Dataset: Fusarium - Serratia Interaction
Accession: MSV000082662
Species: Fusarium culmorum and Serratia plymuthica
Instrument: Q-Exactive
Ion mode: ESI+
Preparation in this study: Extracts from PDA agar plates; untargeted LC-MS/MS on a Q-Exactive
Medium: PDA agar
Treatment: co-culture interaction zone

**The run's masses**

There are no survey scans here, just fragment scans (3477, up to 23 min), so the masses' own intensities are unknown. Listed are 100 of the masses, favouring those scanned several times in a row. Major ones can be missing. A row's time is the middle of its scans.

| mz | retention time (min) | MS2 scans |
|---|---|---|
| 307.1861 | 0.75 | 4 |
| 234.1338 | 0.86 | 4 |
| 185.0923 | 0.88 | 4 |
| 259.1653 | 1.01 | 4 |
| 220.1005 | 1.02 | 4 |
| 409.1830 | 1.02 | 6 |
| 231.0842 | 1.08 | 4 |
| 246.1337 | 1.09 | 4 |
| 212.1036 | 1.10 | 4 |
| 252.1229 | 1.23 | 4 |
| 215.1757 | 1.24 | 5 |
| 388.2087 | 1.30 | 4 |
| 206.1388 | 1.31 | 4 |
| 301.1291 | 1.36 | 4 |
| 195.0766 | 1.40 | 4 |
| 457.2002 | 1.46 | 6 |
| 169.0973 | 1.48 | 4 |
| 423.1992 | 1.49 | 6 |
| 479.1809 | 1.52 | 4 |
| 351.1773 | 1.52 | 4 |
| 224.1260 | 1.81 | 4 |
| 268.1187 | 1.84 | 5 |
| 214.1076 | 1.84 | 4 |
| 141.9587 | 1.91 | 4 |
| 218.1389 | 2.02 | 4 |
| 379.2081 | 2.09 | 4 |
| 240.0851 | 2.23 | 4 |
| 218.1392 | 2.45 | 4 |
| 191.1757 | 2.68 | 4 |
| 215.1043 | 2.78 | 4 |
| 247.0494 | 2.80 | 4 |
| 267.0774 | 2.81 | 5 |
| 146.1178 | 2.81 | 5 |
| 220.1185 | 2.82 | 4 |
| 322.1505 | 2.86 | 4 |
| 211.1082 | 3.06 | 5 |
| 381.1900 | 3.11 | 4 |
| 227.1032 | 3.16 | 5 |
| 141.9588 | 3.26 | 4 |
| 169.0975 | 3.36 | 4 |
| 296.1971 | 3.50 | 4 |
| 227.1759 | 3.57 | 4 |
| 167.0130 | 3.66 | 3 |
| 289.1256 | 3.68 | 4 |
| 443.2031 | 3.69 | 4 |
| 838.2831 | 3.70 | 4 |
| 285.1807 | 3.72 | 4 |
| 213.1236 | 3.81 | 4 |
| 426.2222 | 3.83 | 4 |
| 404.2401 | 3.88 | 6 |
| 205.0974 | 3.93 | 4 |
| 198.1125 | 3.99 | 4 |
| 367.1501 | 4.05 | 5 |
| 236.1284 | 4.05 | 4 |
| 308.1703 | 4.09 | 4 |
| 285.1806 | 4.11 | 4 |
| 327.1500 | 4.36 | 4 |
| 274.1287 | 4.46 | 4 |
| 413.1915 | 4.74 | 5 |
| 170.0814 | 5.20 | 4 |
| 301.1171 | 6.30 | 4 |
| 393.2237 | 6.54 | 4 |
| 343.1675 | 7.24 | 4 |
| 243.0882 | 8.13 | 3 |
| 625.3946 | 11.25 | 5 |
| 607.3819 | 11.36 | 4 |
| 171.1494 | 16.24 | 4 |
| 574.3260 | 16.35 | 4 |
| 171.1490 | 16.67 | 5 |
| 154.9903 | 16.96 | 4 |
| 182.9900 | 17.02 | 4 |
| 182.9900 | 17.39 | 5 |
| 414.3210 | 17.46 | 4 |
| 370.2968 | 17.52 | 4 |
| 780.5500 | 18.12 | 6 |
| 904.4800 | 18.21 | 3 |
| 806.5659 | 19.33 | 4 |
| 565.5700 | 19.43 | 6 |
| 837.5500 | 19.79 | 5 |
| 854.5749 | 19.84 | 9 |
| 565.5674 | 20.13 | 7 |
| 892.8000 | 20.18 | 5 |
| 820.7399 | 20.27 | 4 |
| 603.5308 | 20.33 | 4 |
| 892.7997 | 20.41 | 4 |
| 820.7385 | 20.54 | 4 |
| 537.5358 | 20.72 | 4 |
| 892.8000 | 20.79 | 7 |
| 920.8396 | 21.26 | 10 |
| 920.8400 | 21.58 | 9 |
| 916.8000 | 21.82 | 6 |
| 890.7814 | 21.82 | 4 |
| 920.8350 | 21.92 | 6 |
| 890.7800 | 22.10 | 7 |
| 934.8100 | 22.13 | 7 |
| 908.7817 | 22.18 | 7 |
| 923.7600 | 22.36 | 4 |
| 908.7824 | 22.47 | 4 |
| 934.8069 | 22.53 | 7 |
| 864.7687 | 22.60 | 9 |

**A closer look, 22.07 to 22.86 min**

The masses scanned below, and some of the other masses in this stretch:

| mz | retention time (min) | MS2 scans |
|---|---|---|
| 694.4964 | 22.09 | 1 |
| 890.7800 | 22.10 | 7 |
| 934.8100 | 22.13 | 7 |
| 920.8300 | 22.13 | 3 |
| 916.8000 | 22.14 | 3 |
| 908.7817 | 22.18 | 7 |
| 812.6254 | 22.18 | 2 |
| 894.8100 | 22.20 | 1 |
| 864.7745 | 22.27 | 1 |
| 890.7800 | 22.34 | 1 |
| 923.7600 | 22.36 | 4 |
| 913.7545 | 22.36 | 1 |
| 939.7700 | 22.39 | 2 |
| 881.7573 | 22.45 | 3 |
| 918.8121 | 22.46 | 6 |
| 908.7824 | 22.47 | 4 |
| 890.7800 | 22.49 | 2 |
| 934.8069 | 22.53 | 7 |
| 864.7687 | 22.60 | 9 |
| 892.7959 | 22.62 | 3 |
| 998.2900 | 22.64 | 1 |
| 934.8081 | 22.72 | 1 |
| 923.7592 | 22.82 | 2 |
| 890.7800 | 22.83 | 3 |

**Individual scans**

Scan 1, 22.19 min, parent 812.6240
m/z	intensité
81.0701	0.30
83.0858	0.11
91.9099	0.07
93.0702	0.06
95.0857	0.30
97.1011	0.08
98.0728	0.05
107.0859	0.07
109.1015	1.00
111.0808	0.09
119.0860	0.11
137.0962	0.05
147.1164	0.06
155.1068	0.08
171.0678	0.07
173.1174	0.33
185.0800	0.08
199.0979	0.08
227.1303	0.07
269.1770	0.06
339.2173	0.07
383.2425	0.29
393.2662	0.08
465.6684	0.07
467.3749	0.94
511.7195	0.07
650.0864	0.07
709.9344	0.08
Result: Fragments with one fitting formula: 147.1164 C11H15+, 119.0860 C9H11+, 111.0808 C7H11O+, 109.1015 C8H13+, 107.0859 C8H11+, 97.1011 C7H13+, 95.0857 C7H11+, 93.0702 C7H9+, 83.0858 C6H11+, 81.0701 C6H9+. No confident formula. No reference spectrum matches.

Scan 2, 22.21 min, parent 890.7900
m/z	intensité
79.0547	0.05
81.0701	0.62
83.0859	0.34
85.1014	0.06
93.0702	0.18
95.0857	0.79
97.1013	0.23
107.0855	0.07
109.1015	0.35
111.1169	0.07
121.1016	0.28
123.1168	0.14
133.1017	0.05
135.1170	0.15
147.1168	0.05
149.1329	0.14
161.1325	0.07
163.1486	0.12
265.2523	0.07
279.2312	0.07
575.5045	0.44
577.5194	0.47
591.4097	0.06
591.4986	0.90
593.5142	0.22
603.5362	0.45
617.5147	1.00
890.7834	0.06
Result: Fragments with one fitting formula: 163.1486 C12H19+, 161.1325 C12H17+, 149.1329 C11H17+, 147.1168 C11H15+, 135.1170 C10H15+, 133.1017 C10H13+, 123.1168 C9H15+, 121.1016 C9H13+, 111.1169 C8H15+, 109.1015 C8H13+, 107.0855 C8H11+, 97.1013 C7H13+, 95.0857 C7H11+, 93.0702 C7H9+, 85.1014 C6H13+, 83.0859 C6H11+, 81.0701 C6H9+. No confident formula. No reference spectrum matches.

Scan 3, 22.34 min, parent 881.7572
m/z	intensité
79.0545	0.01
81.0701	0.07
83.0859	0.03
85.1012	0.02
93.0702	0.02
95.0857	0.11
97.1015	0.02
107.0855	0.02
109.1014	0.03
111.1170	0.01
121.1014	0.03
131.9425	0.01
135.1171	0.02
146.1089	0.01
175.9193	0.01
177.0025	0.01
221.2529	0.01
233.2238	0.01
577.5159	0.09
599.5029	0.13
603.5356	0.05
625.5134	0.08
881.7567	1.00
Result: Ion C55H102NaO6+, likely [M+Na]+ of C55H102O6; structure open.
Peak assignments: m/z 79.0545 C6H7+; m/z 81.0701 C6H9+; m/z 83.0859 C6H11+; m/z 85.1012 C6H13+; m/z 93.0702 C7H9+; m/z 95.0857 C7H11+; m/z 97.1015 C7H13+; m/z 107.0855 C8H11+; m/z 109.1014 C8H13+; m/z 111.1170 C8H15+; m/z 121.1014 C9H13+; m/z 135.1171 C10H15+; m/z 146.1089 C11H14+•; m/z 577.5159 C35H70NaO4+; m/z 881.7567 precursor

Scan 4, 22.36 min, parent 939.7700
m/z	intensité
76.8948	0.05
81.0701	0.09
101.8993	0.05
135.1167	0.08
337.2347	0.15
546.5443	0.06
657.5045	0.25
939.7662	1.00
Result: Best ion formula, uncertain: C57H104NaO8+.
Peak assignments: m/z 81.0701 C6H9+; m/z 135.1167 C10H15+; m/z 337.2347 C18H34NaO4+; m/z 657.5045 C39H70NaO6+; m/z 939.7662 precursor

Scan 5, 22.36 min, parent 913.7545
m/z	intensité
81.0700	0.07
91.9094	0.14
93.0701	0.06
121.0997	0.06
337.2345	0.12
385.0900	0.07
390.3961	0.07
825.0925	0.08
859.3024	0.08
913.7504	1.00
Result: Best ion formula, uncertain: C57H101O8+. Another ion of the same compound would help confirm this.

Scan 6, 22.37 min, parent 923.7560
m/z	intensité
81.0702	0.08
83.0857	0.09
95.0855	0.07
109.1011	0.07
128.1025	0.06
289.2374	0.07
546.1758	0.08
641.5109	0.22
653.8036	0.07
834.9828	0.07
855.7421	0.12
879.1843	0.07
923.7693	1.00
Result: Best ion formula, uncertain: C57H102NaO7+.

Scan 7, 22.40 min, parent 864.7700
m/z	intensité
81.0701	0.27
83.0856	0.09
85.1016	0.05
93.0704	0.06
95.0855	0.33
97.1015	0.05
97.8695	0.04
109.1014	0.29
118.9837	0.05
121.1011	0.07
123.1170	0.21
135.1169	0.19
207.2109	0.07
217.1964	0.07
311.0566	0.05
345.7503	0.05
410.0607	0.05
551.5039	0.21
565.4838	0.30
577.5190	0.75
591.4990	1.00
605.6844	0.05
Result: Best ion formula, uncertain: C53H102NO7+.
Peak assignments: m/z 81.0701 C6H9+; m/z 83.0856 C6H11+; m/z 85.1016 C6H13+; m/z 93.0704 C7H9+; m/z 95.0855 C7H11+; m/z 97.1015 C7H13+; m/z 109.1014 C8H13+; m/z 121.1011 C9H13+; m/z 123.1170 C9H15+; m/z 135.1169 C10H15+; m/z 207.2109 C15H27+; m/z 217.1964 C16H25+; m/z 551.5039 C35H67O4+; m/z 565.4838 C35H65O5+; m/z 577.5190 C37H69O4+; m/z 591.4990 C37H67O5+

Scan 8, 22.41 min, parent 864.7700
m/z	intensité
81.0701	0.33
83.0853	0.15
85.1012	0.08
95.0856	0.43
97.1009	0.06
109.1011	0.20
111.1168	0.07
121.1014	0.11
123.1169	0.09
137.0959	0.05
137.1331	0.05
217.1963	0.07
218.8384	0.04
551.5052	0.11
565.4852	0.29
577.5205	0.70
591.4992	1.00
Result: Best ion formula, uncertain: C53H102NO7+.
Peak assignments: m/z 81.0701 C6H9+; m/z 83.0853 C6H11+; m/z 85.1012 C6H13+; m/z 95.0856 C7H11+; m/z 97.1009 C7H13+; m/z 109.1011 C8H13+; m/z 111.1168 C8H15+; m/z 121.1014 C9H13+; m/z 123.1169 C9H15+; m/z 137.0959 C9H13O+; m/z 137.1331 C10H17+; m/z 217.1963 C16H25+; m/z 551.5052 C35H67O4+; m/z 565.4852 C35H65O5+; m/z 577.5205 C37H69O4+; m/z 591.4992 C37H67O5+

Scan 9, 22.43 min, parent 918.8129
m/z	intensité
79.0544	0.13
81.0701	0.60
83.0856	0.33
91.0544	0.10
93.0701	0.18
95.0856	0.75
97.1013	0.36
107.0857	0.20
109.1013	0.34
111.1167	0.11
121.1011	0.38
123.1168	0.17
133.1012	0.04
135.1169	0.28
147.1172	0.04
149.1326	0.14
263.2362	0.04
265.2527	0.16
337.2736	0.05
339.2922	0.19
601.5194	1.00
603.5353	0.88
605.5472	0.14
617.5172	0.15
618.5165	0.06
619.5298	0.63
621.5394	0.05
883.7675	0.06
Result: Best ion formula, uncertain: C57H108NO7+.
Peak assignments: m/z 79.0544 C6H7+; m/z 81.0701 C6H9+; m/z 83.0856 C6H11+; m/z 91.0544 C7H7+; m/z 93.0701 C7H9+; m/z 95.0856 C7H11+; m/z 97.1013 C7H13+; m/z 107.0857 C8H11+; m/z 109.1013 C8H13+; m/z 111.1167 C8H15+; m/z 121.1011 C9H13+; m/z 123.1168 C9H15+; m/z 133.1012 C10H13+; m/z 135.1169 C10H15+; m/z 147.1172 C11H15+; m/z 149.1326 C11H17+; m/z 263.2362 C18H31O+; m/z 265.2527 C18H33O+; m/z 337.2736 C21H37O3+; m/z 339.2922 C24H37N+•; m/z 601.5194 C39H69O4+; m/z 603.5353 C39H71O4+; m/z 617.5172 C39H69O5+; m/z 619.5298 C39H71O5+

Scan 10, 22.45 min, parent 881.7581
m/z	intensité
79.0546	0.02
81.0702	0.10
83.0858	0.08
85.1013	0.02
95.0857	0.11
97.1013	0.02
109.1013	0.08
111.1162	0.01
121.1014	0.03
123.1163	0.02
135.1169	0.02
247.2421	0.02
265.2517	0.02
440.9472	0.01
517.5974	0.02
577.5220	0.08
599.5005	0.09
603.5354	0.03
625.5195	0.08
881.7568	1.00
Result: Ion C55H102NaO6+, likely [M+Na]+ of C55H102O6; structure open. A better scan would help confirm this.
Peak assignments: m/z 79.0546 C6H7+; m/z 81.0702 C6H9+; m/z 83.0858 C6H11+; m/z 85.1013 C6H13+; m/z 95.0857 C7H11+; m/z 97.1013 C7H13+; m/z 109.1013 C8H13+; m/z 111.1162 C8H15+; m/z 121.1014 C9H13+; m/z 123.1163 C9H15+; m/z 135.1169 C10H15+; m/z 247.2421 C18H31+; m/z 577.5220 C37H69O4+; m/z 599.5005 C37H68NaO4+; m/z 625.5195 C39H70NaO4+; m/z 881.7568 precursor

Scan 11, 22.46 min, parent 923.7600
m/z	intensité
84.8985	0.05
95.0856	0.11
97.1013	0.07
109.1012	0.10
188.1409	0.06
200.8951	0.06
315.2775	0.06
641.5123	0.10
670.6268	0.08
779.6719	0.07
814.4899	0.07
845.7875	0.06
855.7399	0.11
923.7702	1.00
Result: Best ion formula, uncertain: C57H102NaO7+.

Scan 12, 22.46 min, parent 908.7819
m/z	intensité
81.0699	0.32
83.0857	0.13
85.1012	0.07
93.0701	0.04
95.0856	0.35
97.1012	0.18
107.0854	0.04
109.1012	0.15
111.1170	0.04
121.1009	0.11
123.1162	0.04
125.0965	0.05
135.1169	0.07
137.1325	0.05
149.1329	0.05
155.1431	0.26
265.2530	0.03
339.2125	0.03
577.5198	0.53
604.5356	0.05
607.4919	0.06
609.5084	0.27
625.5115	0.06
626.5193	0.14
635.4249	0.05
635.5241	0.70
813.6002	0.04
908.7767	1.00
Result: Best ion formula, uncertain: C57H104NaO6+.

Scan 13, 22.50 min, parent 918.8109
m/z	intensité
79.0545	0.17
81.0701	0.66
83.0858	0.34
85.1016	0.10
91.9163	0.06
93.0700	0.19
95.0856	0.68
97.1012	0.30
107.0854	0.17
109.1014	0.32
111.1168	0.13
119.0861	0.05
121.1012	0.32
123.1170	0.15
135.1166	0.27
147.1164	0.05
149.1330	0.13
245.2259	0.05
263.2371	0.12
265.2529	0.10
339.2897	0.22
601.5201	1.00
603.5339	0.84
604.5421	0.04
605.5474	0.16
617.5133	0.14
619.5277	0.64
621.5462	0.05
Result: Best ion formula, uncertain: C57H108NO7+.
Peak assignments: m/z 79.0545 C6H7+; m/z 81.0701 C6H9+; m/z 83.0858 C6H11+; m/z 85.1016 C6H13+; m/z 93.0700 C7H9+; m/z 95.0856 C7H11+; m/z 97.1012 C7H13+; m/z 107.0854 C8H11+; m/z 109.1014 C8H13+; m/z 111.1168 C8H15+; m/z 119.0861 C9H11+; m/z 121.1012 C9H13+; m/z 123.1170 C9H15+; m/z 135.1166 C10H15+; m/z 147.1164 C11H15+; m/z 149.1330 C11H17+; m/z 245.2259 C18H29+; m/z 263.2371 C18H31O+; m/z 265.2529 C18H33O+; m/z 339.2897 C21H39O3+; m/z 601.5201 C39H69O4+; m/z 603.5339 C39H71O4+; m/z 617.5133 C39H69O5+; m/z 619.5277 C39H71O5+; m/z 621.5462 C39H73O5+

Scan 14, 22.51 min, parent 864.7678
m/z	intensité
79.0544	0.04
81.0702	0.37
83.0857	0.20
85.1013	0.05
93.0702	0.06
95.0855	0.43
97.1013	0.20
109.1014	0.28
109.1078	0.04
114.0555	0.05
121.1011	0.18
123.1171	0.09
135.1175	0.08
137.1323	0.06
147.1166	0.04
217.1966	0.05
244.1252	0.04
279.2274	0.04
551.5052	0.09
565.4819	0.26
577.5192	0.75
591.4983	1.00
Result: Best ion formula, uncertain: C53H102NO7+.
Peak assignments: m/z 81.0702 C6H9+; m/z 83.0857 C6H11+; m/z 85.1013 C6H13+; m/z 93.0702 C7H9+; m/z 95.0855 C7H11+; m/z 97.1013 C7H13+; m/z 109.1014 C8H13+; m/z 121.1011 C9H13+; m/z 123.1171 C9H15+; m/z 135.1175 C10H15+; m/z 137.1323 C10H17+; m/z 551.5052 C35H67O4+; m/z 565.4819 C35H65O5+; m/z 577.5192 C37H69O4+; m/z 591.4983 C37H67O5+

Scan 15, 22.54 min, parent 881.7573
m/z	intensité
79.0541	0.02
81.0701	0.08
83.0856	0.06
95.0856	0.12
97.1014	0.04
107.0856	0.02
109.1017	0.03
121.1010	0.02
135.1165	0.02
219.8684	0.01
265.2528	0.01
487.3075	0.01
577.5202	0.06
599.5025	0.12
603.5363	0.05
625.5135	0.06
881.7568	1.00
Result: Ion C55H102NaO6+, likely [M+Na]+ of C55H102O6; structure open. A better scan would help confirm this.
Peak assignments: m/z 79.0541 C6H7+; m/z 81.0701 C6H9+; m/z 83.0856 C6H11+; m/z 95.0856 C7H11+; m/z 97.1014 C7H13+; m/z 107.0856 C8H11+; m/z 109.1017 C8H13+; m/z 121.1010 C9H13+; m/z 135.1165 C10H15+; m/z 265.2528 C18H33O+; m/z 881.7568 precursor

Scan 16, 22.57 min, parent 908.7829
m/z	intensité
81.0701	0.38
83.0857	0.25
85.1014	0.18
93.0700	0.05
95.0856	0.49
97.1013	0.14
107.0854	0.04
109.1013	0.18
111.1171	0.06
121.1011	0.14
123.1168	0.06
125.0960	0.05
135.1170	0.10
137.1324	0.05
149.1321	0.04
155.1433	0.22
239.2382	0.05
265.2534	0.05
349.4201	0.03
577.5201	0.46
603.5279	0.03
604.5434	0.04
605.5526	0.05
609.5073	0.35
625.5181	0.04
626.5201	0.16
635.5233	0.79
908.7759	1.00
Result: Fragments with one fitting formula: 155.1433 C10H19O+, 137.1324 C10H17+, 135.1170 C10H15+, 123.1168 C9H15+, 121.1011 C9H13+, 111.1171 C8H15+, 109.1013 C8H13+, 97.1013 C7H13+, 95.0856 C7H11+, 93.0700 C7H9+, 85.1014 C6H13+, 83.0857 C6H11+, 81.0701 C6H9+. No confident formula. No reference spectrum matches.

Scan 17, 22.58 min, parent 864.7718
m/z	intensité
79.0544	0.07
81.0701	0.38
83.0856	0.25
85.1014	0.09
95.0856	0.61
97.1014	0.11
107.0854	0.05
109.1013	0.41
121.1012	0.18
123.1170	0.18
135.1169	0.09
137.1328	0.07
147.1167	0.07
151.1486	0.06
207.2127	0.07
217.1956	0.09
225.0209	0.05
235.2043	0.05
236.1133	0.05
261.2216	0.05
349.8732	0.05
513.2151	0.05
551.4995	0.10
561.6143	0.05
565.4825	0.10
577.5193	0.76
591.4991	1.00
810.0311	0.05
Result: Best ion formula, uncertain: C53H102NO7+.
Peak assignments: m/z 79.0544 C6H7+; m/z 81.0701 C6H9+; m/z 83.0856 C6H11+; m/z 85.1014 C6H13+; m/z 95.0856 C7H11+; m/z 97.1014 C7H13+; m/z 107.0854 C8H11+; m/z 109.1013 C8H13+; m/z 121.1012 C9H13+; m/z 123.1170 C9H15+; m/z 135.1169 C10H15+; m/z 137.1328 C10H17+; m/z 147.1167 C11H15+; m/z 151.1486 C11H19+; m/z 217.1956 C16H25+; m/z 236.1133 C9H18NO6+; m/z 261.2216 C18H29O+; m/z 565.4825 C35H65O5+; m/z 577.5193 C37H69O4+; m/z 591.4991 C37H67O5+

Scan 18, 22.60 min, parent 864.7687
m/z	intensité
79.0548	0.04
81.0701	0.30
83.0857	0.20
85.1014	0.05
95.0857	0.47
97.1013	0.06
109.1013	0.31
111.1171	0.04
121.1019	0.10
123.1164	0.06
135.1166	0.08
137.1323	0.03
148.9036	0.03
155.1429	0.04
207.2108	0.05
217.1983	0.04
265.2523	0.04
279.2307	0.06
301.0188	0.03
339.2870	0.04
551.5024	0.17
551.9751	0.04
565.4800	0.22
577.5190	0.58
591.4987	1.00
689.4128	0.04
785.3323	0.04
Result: Best ion formula, uncertain: C53H102NO7+.
Peak assignments: m/z 79.0548 C6H7+; m/z 81.0701 C6H9+; m/z 83.0857 C6H11+; m/z 85.1014 C6H13+; m/z 95.0857 C7H11+; m/z 97.1013 C7H13+; m/z 109.1013 C8H13+; m/z 121.1019 C9H13+; m/z 123.1164 C9H15+; m/z 135.1166 C10H15+; m/z 155.1429 C10H19O+; m/z 207.2108 C15H27+; m/z 279.2307 C18H31O2+; m/z 551.5024 C35H67O4+; m/z 565.4800 C35H65O5+; m/z 577.5190 C37H69O4+; m/z 591.4987 C37H67O5+

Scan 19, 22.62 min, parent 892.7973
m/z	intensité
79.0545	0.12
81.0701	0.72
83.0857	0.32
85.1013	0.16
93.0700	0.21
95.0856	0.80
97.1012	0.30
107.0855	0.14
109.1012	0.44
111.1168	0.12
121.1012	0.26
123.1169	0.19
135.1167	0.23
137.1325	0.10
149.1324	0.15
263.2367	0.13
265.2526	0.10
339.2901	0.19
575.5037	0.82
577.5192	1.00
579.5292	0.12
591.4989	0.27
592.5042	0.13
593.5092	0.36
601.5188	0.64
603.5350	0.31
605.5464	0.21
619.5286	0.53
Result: Ion C55H106NO7+, likely [M+NH4]+ of C55H102O7; structure open. Likely class: Glycerolipids.
Peak assignments: m/z 79.0545 C6H7+; m/z 81.0701 C6H9+; m/z 83.0857 C6H11+; m/z 85.1013 C6H13+; m/z 93.0700 C7H9+; m/z 95.0856 C7H11+; m/z 97.1012 C7H13+; m/z 107.0855 C8H11+; m/z 109.1012 C8H13+; m/z 111.1168 C8H15+; m/z 121.1012 C9H13+; m/z 123.1169 C9H15+; m/z 135.1167 C10H15+; m/z 137.1325 C10H17+; m/z 149.1324 C11H17+; m/z 263.2367 C18H31O+; m/z 265.2526 C18H33O+; m/z 339.2901 C21H39O3+; m/z 575.5037 C37H67O4+; m/z 577.5192 C37H69O4+; m/z 591.4989 C37H67O5+; m/z 603.5350 C39H71O4+; m/z 619.5286 C39H71O5+

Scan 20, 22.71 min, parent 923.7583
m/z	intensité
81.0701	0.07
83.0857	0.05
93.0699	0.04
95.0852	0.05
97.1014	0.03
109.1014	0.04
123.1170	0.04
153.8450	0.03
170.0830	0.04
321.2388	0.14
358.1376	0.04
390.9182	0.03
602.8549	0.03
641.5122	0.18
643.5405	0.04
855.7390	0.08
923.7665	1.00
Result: Best ion formula, uncertain: C57H102NaO7+.

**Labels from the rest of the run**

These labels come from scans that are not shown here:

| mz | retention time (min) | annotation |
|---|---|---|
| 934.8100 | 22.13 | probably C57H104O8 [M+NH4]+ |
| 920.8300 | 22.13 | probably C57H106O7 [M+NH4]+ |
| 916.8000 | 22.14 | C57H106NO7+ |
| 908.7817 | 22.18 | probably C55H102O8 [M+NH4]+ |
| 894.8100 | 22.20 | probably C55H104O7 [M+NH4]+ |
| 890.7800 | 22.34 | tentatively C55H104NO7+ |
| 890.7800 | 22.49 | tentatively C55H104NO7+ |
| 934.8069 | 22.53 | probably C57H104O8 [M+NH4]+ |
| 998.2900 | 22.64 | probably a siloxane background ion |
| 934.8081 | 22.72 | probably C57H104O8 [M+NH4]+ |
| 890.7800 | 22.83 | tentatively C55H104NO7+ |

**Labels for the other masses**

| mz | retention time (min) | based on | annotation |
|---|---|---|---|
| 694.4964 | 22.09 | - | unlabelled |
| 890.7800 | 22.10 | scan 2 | unlabelled |
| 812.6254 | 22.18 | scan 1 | unlabelled |
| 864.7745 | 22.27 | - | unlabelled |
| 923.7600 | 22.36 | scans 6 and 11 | perhaps an isotope peak of C57H102NaO7+ |
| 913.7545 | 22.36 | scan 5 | tentatively C57H101O8+ |
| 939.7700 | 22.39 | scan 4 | tentatively C57H104NaO8+ |
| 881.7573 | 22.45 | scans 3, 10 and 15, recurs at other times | probably C55H102O6 [M+Na]+ (perhaps background, or a peak's tail) |
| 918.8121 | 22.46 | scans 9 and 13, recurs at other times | tentatively C57H108NO7+ (perhaps background, or a peak's tail) |
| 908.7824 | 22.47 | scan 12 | perhaps an isotope peak of C57H104NaO6+ |
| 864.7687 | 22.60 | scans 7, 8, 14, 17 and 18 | tentatively C53H102NO7+ |
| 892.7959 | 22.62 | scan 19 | probably C55H102O7 [M+NH4]+ |
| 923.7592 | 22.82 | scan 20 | perhaps an isotope peak of C57H102NaO7+ |